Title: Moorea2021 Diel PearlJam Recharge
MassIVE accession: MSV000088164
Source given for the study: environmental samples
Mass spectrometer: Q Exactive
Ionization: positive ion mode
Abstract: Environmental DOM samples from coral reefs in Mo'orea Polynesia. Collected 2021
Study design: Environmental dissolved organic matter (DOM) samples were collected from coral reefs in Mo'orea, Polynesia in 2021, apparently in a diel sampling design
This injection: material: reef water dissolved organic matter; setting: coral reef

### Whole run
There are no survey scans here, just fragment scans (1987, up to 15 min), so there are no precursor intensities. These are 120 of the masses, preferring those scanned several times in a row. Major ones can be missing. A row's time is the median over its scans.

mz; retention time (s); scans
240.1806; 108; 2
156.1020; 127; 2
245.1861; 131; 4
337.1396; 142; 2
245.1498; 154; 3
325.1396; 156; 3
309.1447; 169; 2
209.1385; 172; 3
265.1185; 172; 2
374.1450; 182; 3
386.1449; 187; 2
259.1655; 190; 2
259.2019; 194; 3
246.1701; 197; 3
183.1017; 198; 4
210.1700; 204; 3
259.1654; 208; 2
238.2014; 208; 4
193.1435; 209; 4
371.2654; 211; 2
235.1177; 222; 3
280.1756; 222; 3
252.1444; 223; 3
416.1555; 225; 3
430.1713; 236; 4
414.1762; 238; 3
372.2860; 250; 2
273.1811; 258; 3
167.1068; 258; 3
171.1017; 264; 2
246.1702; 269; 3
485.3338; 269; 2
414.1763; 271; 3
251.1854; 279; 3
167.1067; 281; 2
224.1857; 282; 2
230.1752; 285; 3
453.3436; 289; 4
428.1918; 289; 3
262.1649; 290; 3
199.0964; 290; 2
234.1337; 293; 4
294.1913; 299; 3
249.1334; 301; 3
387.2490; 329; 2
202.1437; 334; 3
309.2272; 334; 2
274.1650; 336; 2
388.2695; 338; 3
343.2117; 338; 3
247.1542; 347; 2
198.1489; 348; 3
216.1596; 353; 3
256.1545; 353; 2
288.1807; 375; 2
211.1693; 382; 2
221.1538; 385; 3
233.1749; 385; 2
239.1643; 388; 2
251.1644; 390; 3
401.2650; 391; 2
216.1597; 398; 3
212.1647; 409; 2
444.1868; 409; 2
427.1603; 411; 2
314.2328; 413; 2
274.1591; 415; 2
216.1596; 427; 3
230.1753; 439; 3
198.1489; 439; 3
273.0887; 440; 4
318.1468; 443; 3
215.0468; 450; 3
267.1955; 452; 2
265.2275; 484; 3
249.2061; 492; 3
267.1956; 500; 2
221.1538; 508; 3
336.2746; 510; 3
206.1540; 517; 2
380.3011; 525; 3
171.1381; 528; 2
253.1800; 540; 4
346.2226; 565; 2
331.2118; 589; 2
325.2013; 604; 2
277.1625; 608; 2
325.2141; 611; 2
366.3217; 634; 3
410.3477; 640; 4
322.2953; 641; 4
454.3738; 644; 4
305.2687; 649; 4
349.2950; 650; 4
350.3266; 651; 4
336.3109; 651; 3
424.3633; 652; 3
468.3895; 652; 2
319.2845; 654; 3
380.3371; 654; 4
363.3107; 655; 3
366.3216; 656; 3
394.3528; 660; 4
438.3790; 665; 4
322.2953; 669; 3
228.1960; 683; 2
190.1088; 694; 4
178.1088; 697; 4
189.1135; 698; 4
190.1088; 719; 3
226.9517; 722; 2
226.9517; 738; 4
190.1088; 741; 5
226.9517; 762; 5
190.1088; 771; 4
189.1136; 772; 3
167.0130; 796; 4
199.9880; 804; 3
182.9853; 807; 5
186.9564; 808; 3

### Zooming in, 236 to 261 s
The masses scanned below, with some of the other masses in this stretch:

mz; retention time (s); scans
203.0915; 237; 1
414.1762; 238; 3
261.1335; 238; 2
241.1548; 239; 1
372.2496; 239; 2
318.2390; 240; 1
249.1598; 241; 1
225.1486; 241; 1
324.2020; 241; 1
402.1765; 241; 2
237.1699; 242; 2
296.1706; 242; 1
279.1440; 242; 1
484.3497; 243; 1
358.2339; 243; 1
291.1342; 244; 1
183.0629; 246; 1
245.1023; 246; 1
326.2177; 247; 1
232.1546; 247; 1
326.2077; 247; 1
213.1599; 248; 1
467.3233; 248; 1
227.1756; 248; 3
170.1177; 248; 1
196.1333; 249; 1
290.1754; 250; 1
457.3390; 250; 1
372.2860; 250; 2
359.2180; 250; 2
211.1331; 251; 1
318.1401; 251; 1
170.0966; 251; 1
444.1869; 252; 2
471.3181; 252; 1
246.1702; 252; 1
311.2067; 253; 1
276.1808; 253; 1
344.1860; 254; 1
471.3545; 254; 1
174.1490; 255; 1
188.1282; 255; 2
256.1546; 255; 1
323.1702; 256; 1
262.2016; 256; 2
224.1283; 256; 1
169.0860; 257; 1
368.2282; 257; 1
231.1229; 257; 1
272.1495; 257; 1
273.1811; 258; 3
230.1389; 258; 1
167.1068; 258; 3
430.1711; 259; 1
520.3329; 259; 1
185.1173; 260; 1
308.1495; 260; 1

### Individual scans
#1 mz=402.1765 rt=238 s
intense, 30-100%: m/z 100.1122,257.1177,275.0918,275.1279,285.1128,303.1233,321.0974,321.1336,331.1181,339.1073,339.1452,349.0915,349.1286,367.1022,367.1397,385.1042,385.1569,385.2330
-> The ion is C18H28NO9+.
Peak assignments: 257.1177: C16H17O3+; 275.0918: C15H15O5+; 275.1279: C16H19O4+; 285.1128: C17H17O4+; 303.1233: C17H19O5+; 321.0974: C16H17O7+; 321.1336: C17H21O6+; 331.1181: C18H19O6+; 339.1073: C16H19O8+; 339.1452: C17H23O7+ loss of CH5NO2; 349.1286: C18H21O7+ loss of 2 H2O + NH3; 367.1397: C18H23O8+ loss of H2O + NH3

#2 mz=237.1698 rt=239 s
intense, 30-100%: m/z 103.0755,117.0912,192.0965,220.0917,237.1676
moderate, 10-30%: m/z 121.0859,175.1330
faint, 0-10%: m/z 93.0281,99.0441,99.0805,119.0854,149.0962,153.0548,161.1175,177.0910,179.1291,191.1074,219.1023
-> Ion C11H25O5+, likely [M+H]+ of C11H24O5; structure open.
Peak assignments: 99.0441: C5H7O2+; 99.0805: C6H11O+; 103.0755: C5H11O2+ loss of C6H14O3; 117.0912: C6H13O2+ loss of C5H12O3; 119.0854: C9H11+; 121.0859: C5H13O3+ loss of C6H12O2; 149.0962: C10H13O+; 161.1175: C8H17O3+ loss of C3H8O2; 175.1330: C9H19O3+ loss of C2H6O2; 237.1676: C11H25O5+ precursor

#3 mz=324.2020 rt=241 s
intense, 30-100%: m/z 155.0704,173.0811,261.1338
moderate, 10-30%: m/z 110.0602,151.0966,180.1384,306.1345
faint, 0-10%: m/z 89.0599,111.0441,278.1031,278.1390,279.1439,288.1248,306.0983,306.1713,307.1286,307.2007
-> [M+NH4]+ of C14H26O7; a weak lead is 6-[2-[2-(2-ethoxyethoxy)ethoxy]ethoxy]-6-oxohexanoic acid, CCOCCOCCOCCOC(=O)CCCCC(=O)O or something close to it.
Peak assignments: 89.0599: C4H9O2+; 111.0441: C6H7O2+; 151.0966: C6H15O4+ loss of C8H15NO3; 155.0704: C8H11O3+; 173.0811: C8H13O4+; 180.1384: C11H18NO+; 261.1338: C12H21O6+; 279.1439: C12H23O7+ loss of C2H7N

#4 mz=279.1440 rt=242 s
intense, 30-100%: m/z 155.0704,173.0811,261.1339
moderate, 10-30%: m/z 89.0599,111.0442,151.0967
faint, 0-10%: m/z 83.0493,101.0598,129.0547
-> [M+H]+ of C12H22O7; a weak lead is O=C(CCCCC(=O)OCCOCCO)OCCO or something close to it. Likely class: Fatty Acyls.
Structure candidates for C12H22O7 [M+H]+, most likely first: O=C(CCCCC(=O)OCCOCCO)OCCO, p=27%; 6-[2-[2-(2-hydroxyethoxy)ethoxy]ethoxy]-6-oxohexanoic acid, O=C(O)CCCCC(=O)OCCOCCOCCO, p=3%; something else, p=70%
Peak assignments: 83.0493: C5H7O+ loss of C7H16O6; 89.0599: C4H9O2+ loss of C8H14O5; 101.0598: C5H9O2+ loss of C7H14O5; 111.0442: C6H7O2+; 129.0547: C6H9O3+ loss of C6H14O4; 151.0967: C6H15O4+ loss of C6H8O3; 173.0811: C8H13O4+ loss of C4H10O3; 261.1339: C12H21O6+ loss of H2O

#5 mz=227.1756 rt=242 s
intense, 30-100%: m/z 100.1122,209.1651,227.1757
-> The ion is C12H23N2O2+. Possibly formed in the source.
Peak assignments: 100.1122: C6H14N+ loss of C6H9NO2; 209.1651: C12H21N2O+ loss of H2O; 227.1757: C12H23N2O2+ precursor

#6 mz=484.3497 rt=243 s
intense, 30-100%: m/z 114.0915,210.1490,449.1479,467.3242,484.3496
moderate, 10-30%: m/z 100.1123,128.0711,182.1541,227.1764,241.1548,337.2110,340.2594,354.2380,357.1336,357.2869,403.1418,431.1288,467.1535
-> Ion C24H46N5O5+, likely [M+H]+ of C24H45N5O5; structure open.
Peak assignments: 100.1123: C6H14N+; 114.0915: C6H12NO+; 128.0711: C6H10NO2+; 182.1541: C11H20NO+; 210.1490: C12H20NO2+; 227.1764: C12H23N2O2+; 241.1548: C12H21N2O3+; 337.2110: C16H27N5O3+•; 340.2594: C18H34N3O3+ loss of C6H12N2O2; 354.2380: C18H32N3O4+ loss of C6H14N2O; 357.2869: C18H37N4O3+ loss of C6H9NO2; 467.3242: C24H43N4O5+ loss of NH3; 484.3496: C24H46N5O5+ precursor

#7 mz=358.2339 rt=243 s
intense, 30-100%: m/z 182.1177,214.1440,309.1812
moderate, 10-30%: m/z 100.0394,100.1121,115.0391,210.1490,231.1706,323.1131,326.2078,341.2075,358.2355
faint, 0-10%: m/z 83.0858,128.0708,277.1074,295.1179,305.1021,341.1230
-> Ion C17H32N3O5+, likely [M+H]+ of C17H31N3O5; structure open.
Peak assignments: 83.0858: C6H11+; 100.0394: C4H6NO2+; 100.1121: C6H14N+; 115.0391: C5H7O3+; 128.0708: C6H10NO2+; 182.1177: C10H16NO2+ loss of C7H16N2O3; 210.1490: C12H20NO2+ loss of C5H12N2O3; 214.1440: C11H20NO3+ loss of C6H12N2O2; 231.1706: C11H23N2O3+ loss of C6H9NO2; 309.1812: C16H25N2O4+; 326.2078: C16H28N3O4+ loss of CH4O; 341.2075: C17H29N2O5+ loss of NH3; 358.2355: C17H32N3O5+ precursor

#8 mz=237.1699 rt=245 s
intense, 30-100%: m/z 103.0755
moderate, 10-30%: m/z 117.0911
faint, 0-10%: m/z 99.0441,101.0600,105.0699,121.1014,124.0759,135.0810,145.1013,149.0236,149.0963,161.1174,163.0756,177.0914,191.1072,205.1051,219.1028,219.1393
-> Ion C11H25O5+, likely [M+H]+ of C11H24O5; structure open. Likely class: Organooxygen compounds.
Peak assignments: 99.0441: C5H7O2+; 101.0600: C5H9O2+; 103.0755: C5H11O2+ loss of C6H14O3; 105.0699: C8H9+; 117.0911: C6H13O2+ loss of C5H12O3; 121.1014: C9H13+; 135.0810: C9H11O+; 149.0963: C10H13O+; 161.1174: C8H17O3+ loss of C3H8O2

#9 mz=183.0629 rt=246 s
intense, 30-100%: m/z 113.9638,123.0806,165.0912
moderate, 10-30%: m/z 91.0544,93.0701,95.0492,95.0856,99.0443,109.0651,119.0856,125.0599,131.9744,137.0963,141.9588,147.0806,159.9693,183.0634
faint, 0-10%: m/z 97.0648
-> Ion formula probably C7H12NaO4+. A better scan would help confirm this. Some main peaks are unassigned, so the spectrum may be mixed.

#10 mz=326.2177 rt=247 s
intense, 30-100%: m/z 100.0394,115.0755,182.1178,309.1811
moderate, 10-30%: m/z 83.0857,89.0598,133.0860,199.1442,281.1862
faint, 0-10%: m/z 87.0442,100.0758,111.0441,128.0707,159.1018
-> The ion is C14H32NO7+.

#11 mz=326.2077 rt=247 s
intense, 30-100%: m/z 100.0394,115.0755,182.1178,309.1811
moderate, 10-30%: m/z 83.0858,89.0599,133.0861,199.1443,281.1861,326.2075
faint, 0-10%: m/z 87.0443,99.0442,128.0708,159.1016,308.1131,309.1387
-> The ion is C16H28N3O4+. Likely class: Carboxylic acids and derivatives.
Peak assignments: 83.0858: C6H11+; 87.0443: C4H7O2+; 99.0442: C5H7O2+; 100.0394: C4H6NO2+; 115.0755: C6H11O2+; 128.0708: C6H10NO2+ loss of C10H18N2O2; 159.1016: C8H15O3+ loss of C8H13N3O; 182.1178: C10H16NO2+ loss of C6H12N2O2; 199.1443: C10H19N2O2+ loss of C6H9NO2; 281.1861: C15H25N2O3+ loss of CH3NO; 309.1811: C16H25N2O4+ loss of NH3; 326.2075: C16H28N3O4+ precursor

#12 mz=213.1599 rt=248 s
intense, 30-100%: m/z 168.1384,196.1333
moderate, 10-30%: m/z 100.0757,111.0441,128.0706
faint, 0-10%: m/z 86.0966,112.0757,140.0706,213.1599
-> The ion is C11H21N2O2+.
Peak assignments: 86.0966: C5H12N+ loss of C6H9NO2; 100.0757: C5H10NO+ loss of C6H11NO; 111.0441: C6H7O2+ loss of C5H14N2; 112.0757: C6H10NO+ loss of C5H11NO; 128.0706: C6H10NO2+ loss of C5H11N; 140.0706: C7H10NO2+ loss of C4H11N; 168.1384: C10H18NO+ loss of CH3NO; 196.1333: C11H18NO2+ loss of NH3; 213.1599: C11H21N2O2+ precursor

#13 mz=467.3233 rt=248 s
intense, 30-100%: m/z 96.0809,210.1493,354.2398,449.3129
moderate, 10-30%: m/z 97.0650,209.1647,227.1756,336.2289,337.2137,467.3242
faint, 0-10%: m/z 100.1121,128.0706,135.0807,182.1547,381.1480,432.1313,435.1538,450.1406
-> Ion C24H43N4O5+, likely [M+H]+ of C24H42N4O5; structure open. Likely class: Lactams.
Peak assignments: 96.0809: C6H10N+; 97.0650: C6H9O+; 100.1121: C6H14N+; 128.0706: C6H10NO2+; 135.0807: C9H11O+; 182.1547: C11H20NO+; 209.1647: C12H21N2O+; 210.1493: C12H20NO2+; 227.1756: C12H23N2O2+; 336.2289: C18H30N3O3+ loss of C6H13NO2; 337.2137: C18H29N2O4+ loss of C6H14N2O; 354.2398: C18H32N3O4+ loss of C6H11NO; 449.3129: C24H41N4O4+ loss of H2O; 467.3242: C24H43N4O5+ precursor

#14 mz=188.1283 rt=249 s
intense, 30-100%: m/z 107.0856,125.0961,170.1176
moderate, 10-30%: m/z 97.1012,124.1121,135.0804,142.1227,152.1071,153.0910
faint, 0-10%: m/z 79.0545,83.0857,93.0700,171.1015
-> [M+H]+ of C9H17NO3; best candidate, uncertain: 9-amino-9-oxononanoic acid, NC(=O)CCCCCCCC(=O)O. Likely class: Fatty Acyls.
Structure candidates for C9H17NO3 [M+H]+, most likely first: 9-amino-9-oxononanoic acid, NC(=O)CCCCCCCC(=O)O, p=53%; 8-amino-7-oxononanoic acid, CC(N)C(=O)CCCCCC(=O)O, p=7%; 8-amino-2-methyl-8-oxooctanoic acid, CC(CCCCCC(N)=O)C(=O)O, p=5%; something else, p=35%
Peak assignments: 79.0545: C6H7+; 83.0857: C6H11+ loss of C3H7NO3; 93.0700: C7H9+; 97.1012: C7H13+ loss of C2H5NO3; 107.0856: C8H11+; 124.1121: C8H14N+ loss of CH2O2 + H2O; 125.0961: C8H13O+ loss of CH5NO2; 135.0804: C9H11O+ loss of 2 H2O + NH3; 142.1227: C8H16NO+ loss of CH2O2; 152.1071: C9H14NO+ loss of 2 H2O; 153.0910: C9H13O2+ loss of H2O + NH3; 170.1176: C9H16NO2+ loss of H2O; 171.1015: C9H15O3+ loss of NH3

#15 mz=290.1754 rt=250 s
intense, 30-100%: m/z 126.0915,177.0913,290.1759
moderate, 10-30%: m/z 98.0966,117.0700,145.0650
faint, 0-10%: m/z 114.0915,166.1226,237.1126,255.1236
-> The ion is C17H24NO3+.
Peak assignments: 98.0966: C6H12N+ loss of C11H12O3; 114.0915: C6H12NO+ loss of C11H12O2; 117.0700: C9H9+ loss of C8H15NO3; 126.0915: C7H12NO+ loss of C10H12O2; 145.0650: C10H9O+ loss of C7H15NO2; 166.1226: C10H16NO+ loss of C7H8O2; 177.0913: C11H13O2+ loss of C6H11NO; 290.1759: C17H24NO3+ precursor

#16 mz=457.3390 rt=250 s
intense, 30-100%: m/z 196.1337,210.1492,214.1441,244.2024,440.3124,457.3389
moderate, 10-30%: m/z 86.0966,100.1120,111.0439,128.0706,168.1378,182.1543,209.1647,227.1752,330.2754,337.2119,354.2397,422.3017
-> Ion C23H45N4O5+, likely [M+H]+ of C23H44N4O5; structure open.
Peak assignments: 86.0966: C5H12N+; 100.1120: C6H14N+; 111.0439: C6H7O2+; 128.0706: C6H10NO2+; 168.1378: C10H18NO+; 182.1543: C11H20NO+; 196.1337: C11H18NO2+; 209.1647: C12H21N2O+; 210.1492: C12H20NO2+; 214.1441: C11H20NO3+; 227.1752: C12H23N2O2+; 244.2024: C12H26N3O2+; 330.2754: C17H36N3O3+ loss of C6H9NO2; 354.2397: C18H32N3O4+ loss of C5H13NO; 422.3017: C23H40N3O4+ loss of H2O + NH3; 440.3124: C23H42N3O5+ loss of NH3; 457.3389: C23H45N4O5+ precursor

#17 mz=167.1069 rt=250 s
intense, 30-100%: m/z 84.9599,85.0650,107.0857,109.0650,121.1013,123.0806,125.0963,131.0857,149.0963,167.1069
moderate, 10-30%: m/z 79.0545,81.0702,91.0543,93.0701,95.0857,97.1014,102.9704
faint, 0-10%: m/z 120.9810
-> The ion is C10H15O2+. Possibly formed in the source.
Peak assignments: 79.0545: C6H7+ loss of C4H8O2; 81.0702: C6H9+ loss of C4H6O2; 85.0650: C5H9O+ loss of C5H6O; 91.0543: C7H7+ loss of C3H8O2; 93.0701: C7H9+ loss of C3H6O2; 95.0857: C7H11+ loss of C3H4O2; 97.1014: C7H13+ loss of C3H2O2; 107.0857: C8H11+ loss of C2H4O2; 109.0650: C7H9O+ loss of C3H6O; 121.1013: C9H13+ loss of CH2O2; 123.0806: C8H11O+ loss of C2H4O; 125.0963: C8H13O+ loss of C2H2O; 131.0857: C10H11+ loss of 2 H2O; 149.0963: C10H13O+ loss of H2O; 167.1069: C10H15O2+ precursor

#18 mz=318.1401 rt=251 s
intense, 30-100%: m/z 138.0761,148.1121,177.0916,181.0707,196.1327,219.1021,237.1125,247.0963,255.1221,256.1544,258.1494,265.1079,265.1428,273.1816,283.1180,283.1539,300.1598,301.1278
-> Losses from the precursor: C6H12O6 to 138.0761.

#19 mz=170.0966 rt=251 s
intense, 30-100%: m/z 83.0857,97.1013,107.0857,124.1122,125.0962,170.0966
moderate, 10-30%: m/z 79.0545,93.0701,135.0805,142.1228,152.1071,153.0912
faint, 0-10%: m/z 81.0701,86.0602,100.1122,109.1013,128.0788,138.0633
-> Not annotated.

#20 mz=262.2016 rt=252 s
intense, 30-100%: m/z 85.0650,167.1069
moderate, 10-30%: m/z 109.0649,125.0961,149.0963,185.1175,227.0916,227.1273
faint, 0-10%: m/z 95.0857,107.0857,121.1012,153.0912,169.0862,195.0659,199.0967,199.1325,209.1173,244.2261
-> Ion C13H28NO4+, likely [M+NH4]+ of C13H24O4; structure open.
Peak assignments: 85.0650: C5H9O+ loss of C8H19NO3; 95.0857: C7H11+; 107.0857: C8H11+; 109.0649: C7H9O+; 121.1012: C9H13+; 125.0961: C8H13O+; 149.0963: C10H13O+; 167.1069: C10H15O2+; 185.1175: C10H17O3+; 199.1325: C11H19O3+

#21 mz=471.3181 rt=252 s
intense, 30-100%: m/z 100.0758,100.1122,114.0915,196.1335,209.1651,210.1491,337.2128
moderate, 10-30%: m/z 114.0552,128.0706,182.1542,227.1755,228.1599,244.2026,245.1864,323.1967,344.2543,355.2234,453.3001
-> Ion C23H43N4O6+, likely [M+H]+ of C23H42N4O6; structure open.
Peak assignments: 100.0758: C5H10NO+; 100.1122: C6H14N+; 114.0552: C5H8NO2+; 114.0915: C6H12NO+; 128.0706: C6H10NO2+; 182.1542: C11H20NO+; 196.1335: C11H18NO2+; 209.1651: C12H21N2O+; 210.1491: C12H20NO2+; 227.1755: C12H23N2O2+; 228.1599: C12H22NO3+; 244.2026: C12H26N3O2+; 245.1864: C12H25N2O3+; 323.1967: C17H27N2O4+ loss of C6H16N2O2; 337.2128: C18H29N2O4+ loss of C5H14N2O2; 344.2543: C17H34N3O4+ loss of C6H9NO2; 355.2234: C18H31N2O5+ loss of C5H12N2O

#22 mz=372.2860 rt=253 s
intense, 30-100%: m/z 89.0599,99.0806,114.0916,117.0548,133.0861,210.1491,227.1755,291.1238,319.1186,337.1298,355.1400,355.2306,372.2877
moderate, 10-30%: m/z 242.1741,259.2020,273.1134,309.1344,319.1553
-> The ion is C19H38N3O4+. A better scan would help confirm this.

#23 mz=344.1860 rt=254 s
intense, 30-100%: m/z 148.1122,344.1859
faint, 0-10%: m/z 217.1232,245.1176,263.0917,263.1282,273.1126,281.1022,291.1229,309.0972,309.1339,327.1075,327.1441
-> Ion formula probably C20H26NO4+.
Peak assignments: 148.1122: C10H14N+ loss of C10H12O4; 217.1232: C14H17O2+ loss of C6H9NO2; 245.1176: C15H17O3+ loss of C5H9NO; 263.1282: C15H19O4+ loss of C5H7N; 273.1126: C16H17O4+ loss of C4H9N; 344.1859: C20H26NO4+ precursor

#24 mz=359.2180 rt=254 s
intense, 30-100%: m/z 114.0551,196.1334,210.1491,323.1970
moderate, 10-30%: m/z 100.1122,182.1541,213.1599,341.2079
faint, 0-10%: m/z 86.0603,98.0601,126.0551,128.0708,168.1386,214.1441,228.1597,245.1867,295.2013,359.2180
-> Ion C17H31N2O6+, likely [M+H]+ of C17H30N2O6; structure open.
Structure candidates for C17H30N2O6 [M+H]+, most likely first: O=C(O)CCCCC(=O)NCCCCCCNC(=O)CCCC(=O)O (in silico), p=13%; something else, p=87%
Peak assignments: 86.0603: C4H8NO+; 98.0601: C5H8NO+; 100.1122: C6H14N+; 114.0551: C5H8NO2+; 126.0551: C6H8NO2+; 128.0708: C6H10NO2+; 168.1386: C10H18NO+ loss of C7H13NO5; 182.1541: C11H20NO+ loss of C6H11NO5; 196.1334: C11H18NO2+ loss of C6H13NO4; 210.1491: C12H20NO2+ loss of C5H11NO4; 213.1599: C11H21N2O2+ loss of C6H10O4; 214.1441: C11H20NO3+ loss of C6H11NO3; 228.1597: C12H22NO3+ loss of C5H9NO3; 245.1867: C12H25N2O3+ loss of C5H6O3; 295.2013: C16H27N2O3+ loss of CH2O2 + H2O; 323.1970: C17H27N2O4+ loss of 2 H2O; 341.2079: C17H29N2O5+ loss of H2O; 359.2180: C17H31N2O6+ precursor

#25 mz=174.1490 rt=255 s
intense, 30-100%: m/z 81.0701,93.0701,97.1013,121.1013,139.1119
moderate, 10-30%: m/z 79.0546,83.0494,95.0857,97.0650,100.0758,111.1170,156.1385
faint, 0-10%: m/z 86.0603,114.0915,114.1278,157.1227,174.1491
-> The ion is C9H20NO2+. Likely class: Fatty Acyls.
Peak assignments: 79.0546: C6H7+; 81.0701: C6H9+; 83.0494: C5H7O+; 86.0603: C4H8NO+ loss of C5H12O; 93.0701: C7H9+; 95.0857: C7H11+; 97.0650: C6H9O+; 97.1013: C7H13+ loss of C2H7NO2; 100.0758: C5H10NO+ loss of C4H10O; 111.1170: C8H15+ loss of CH5NO2; 114.0915: C6H12NO+ loss of C3H8O; 114.1278: C7H16N+ loss of C2H4O2; 121.1013: C9H13+ loss of 2 H2O + NH3; 139.1119: C9H15O+ loss of H2O + NH3; 156.1385: C9H18NO+ loss of H2O; 157.1227: C9H17O2+ loss of NH3; 174.1491: C9H20NO2+ precursor

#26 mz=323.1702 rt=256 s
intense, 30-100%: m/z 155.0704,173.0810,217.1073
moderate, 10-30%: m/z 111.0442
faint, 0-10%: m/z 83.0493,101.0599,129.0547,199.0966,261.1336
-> The ion is C14H27O8+. Likely class: Fatty Acyls.
Peak assignments: 83.0493: C5H7O+; 101.0599: C5H9O2+; 111.0442: C6H7O2+; 129.0547: C6H9O3+ loss of C8H18O5; 155.0704: C8H11O3+; 173.0810: C8H13O4+ loss of C6H14O4; 217.1073: C10H17O5+ loss of C4H10O3; 261.1336: C12H21O6+ loss of C2H6O2

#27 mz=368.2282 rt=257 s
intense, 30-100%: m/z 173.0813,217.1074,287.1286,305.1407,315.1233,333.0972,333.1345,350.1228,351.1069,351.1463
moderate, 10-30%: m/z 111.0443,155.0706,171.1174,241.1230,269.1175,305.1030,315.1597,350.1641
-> Ion C16H34NO8+, likely [M+NH4]+ of C16H30O8; structure open. Some main peaks are unassigned, so the spectrum may be mixed.

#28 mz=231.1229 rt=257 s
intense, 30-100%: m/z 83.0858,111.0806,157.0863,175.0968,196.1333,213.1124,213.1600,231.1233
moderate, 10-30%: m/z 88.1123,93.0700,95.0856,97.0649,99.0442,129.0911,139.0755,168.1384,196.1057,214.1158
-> The ion is C11H19O5+.
Structure candidates for C11H18O5 [M+H]+, most likely first: 8-(oxiran-2-ylmethoxy)-8-oxooctanoic acid, O=C(O)CCCCCCC(=O)OCC1CO1, p=10%; something else, p=90%
Peak assignments: 83.0858: C6H11+ loss of C5H8O5; 93.0700: C7H9+ loss of C4H10O5; 95.0856: C7H11+ loss of C4H8O5; 97.0649: C6H9O+ loss of C5H10O4; 99.0442: C5H7O2+ loss of C6H12O3; 111.0806: C7H11O+ loss of C4H8O4; 129.0911: C7H13O2+ loss of C4H6O3; 139.0755: C8H11O2+ loss of C3H8O3; 157.0863: C8H13O3+ loss of C3H6O2; 175.0968: C8H15O4+ loss of C3H4O; 213.1124: C11H17O4+ loss of H2O; 231.1233: C11H19O5+ precursor

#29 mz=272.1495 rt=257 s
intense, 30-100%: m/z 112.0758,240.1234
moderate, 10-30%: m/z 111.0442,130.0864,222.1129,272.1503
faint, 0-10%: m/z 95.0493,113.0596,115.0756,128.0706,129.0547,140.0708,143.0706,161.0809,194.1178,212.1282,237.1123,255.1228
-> The ion is C13H22NO5+.
Peak assignments: 95.0493: C6H7O+ loss of C7H15NO4; 111.0442: C6H7O2+ loss of C7H15NO3; 112.0758: C6H10NO+ loss of C7H12O4; 113.0596: C6H9O2+ loss of C7H13NO3; 115.0756: C6H11O2+ loss of C7H11NO3; 128.0706: C6H10NO2+ loss of C7H12O3; 129.0547: C6H9O3+ loss of C7H13NO2; 130.0864: C6H12NO2+ loss of C7H10O3; 140.0708: C7H10NO2+ loss of C6H12O3; 143.0706: C7H11O3+ loss of C6H11NO2; 161.0809: C7H13O4+ loss of C6H9NO; 194.1178: C11H16NO2+ loss of C2H6O3; 212.1282: C11H18NO3+ loss of C2H4O2; 222.1129: C12H16NO3+; 237.1123: C13H17O4+ loss of H2O + NH3; 240.1234: C12H18NO4+ loss of CH4O; 255.1228: C13H19O5+ loss of NH3; 272.1503: C13H22NO5+ precursor

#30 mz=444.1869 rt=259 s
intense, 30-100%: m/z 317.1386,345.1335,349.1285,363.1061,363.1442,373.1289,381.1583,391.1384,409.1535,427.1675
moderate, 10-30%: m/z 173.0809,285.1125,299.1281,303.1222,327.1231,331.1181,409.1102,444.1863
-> Ion C20H30NO10+, likely [M+NH4]+ of C20H26O10; structure open.
Peak assignments: 173.0809: C8H13O4+; 285.1125: C17H17O4+; 299.1281: C18H19O4+; 303.1222: C17H19O5+; 317.1386: C18H21O5+; 327.1231: C19H19O5+; 331.1181: C18H19O6+; 345.1335: C19H21O6+; 349.1285: C18H21O7+; 363.1442: C19H23O7+; 373.1289: C20H21O7+; 391.1384: C20H23O8+ loss of 2 H2O + NH3; 444.1863: C20H30NO10+ precursor

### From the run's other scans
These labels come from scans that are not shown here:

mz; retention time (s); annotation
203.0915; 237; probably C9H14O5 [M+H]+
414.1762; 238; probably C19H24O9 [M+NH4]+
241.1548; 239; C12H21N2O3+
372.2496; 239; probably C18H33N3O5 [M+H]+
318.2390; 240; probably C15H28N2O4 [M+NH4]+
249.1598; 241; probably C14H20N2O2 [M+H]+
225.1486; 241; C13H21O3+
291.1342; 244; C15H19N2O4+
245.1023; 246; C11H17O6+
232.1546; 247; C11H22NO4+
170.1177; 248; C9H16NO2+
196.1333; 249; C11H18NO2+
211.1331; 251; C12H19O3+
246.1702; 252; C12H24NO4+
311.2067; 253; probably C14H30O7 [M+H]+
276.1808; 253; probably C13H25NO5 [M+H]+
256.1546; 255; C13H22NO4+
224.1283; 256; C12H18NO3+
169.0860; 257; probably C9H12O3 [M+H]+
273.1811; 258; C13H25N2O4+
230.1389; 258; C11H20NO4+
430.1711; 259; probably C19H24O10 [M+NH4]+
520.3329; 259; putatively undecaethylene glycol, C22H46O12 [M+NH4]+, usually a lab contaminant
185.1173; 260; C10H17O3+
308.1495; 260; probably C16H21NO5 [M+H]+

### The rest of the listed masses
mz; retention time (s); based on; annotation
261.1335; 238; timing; probably [M+H-H2O]+ of the molecule that gives 279.1440 (tentatively O=C(CCCCC(=O)OCCOCCO)OCCO or an isomer), usually a lab contaminant
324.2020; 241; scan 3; tentatively 6-[2-[2-(2-ethoxyethoxy)ethoxy]ethoxy]-6-oxohexanoic acid or an isomer, C14H26O7 [M+NH4]+, usually a lab contaminant
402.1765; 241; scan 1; C18H28NO9+
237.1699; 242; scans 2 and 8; probably C11H24O5 [M+H]+
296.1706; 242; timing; probably [M+NH4]+ of the molecule that gives 279.1440 (tentatively O=C(CCCCC(=O)OCCOCCO)OCCO or an isomer), usually a lab contaminant
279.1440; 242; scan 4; tentatively O=C(CCCCC(=O)OCCOCCO)OCCO or an isomer, C12H22O7 [M+H]+, usually a lab contaminant
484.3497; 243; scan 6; probably C24H45N5O5 [M+H]+
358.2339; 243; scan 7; probably C17H31N3O5 [M+H]+
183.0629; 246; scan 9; tentatively C7H12NaO4+ (the spectrum may be mixed)
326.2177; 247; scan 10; probably C14H32NO7+
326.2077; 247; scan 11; C16H28N3O4+
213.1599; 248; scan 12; C11H21N2O2+
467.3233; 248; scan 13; probably C24H42N4O5 [M+H]+
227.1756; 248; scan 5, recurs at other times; C12H23N2O2+ (perhaps background, or a peak's tail)
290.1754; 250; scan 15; C17H24NO3+
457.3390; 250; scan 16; probably C23H44N4O5 [M+H]+
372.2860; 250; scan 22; probably C19H38N3O4+
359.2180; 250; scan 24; probably C17H30N2O6 [M+H]+
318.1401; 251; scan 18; no label
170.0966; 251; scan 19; no label
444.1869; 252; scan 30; probably C20H26O10 [M+NH4]+
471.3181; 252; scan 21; probably C23H42N4O6 [M+H]+
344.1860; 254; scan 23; tentatively C20H26NO4+
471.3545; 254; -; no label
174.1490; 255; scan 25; C9H20NO2+
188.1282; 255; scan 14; tentatively 9-amino-9-oxononanoic acid, C9H17NO3 [M+H]+
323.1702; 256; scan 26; C14H27O8+
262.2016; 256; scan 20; probably C13H24O4 [M+NH4]+
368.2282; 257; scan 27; probably C16H30O8 [M+NH4]+ (the spectrum may be mixed)
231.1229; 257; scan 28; C11H19O5+
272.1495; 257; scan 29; C13H22NO5+
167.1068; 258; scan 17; C10H15O2+

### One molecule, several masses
- At 242 s, 3 masses probably come from one molecule, tentatively O=C(CCCCC(=O)OCCOCCO)OCCO or an isomer (C12H22O7), usually a lab contaminant: 279.1440 [M+H]+, 296.1706 [M+NH4]+ and 261.1335 [M+H-H2O]+.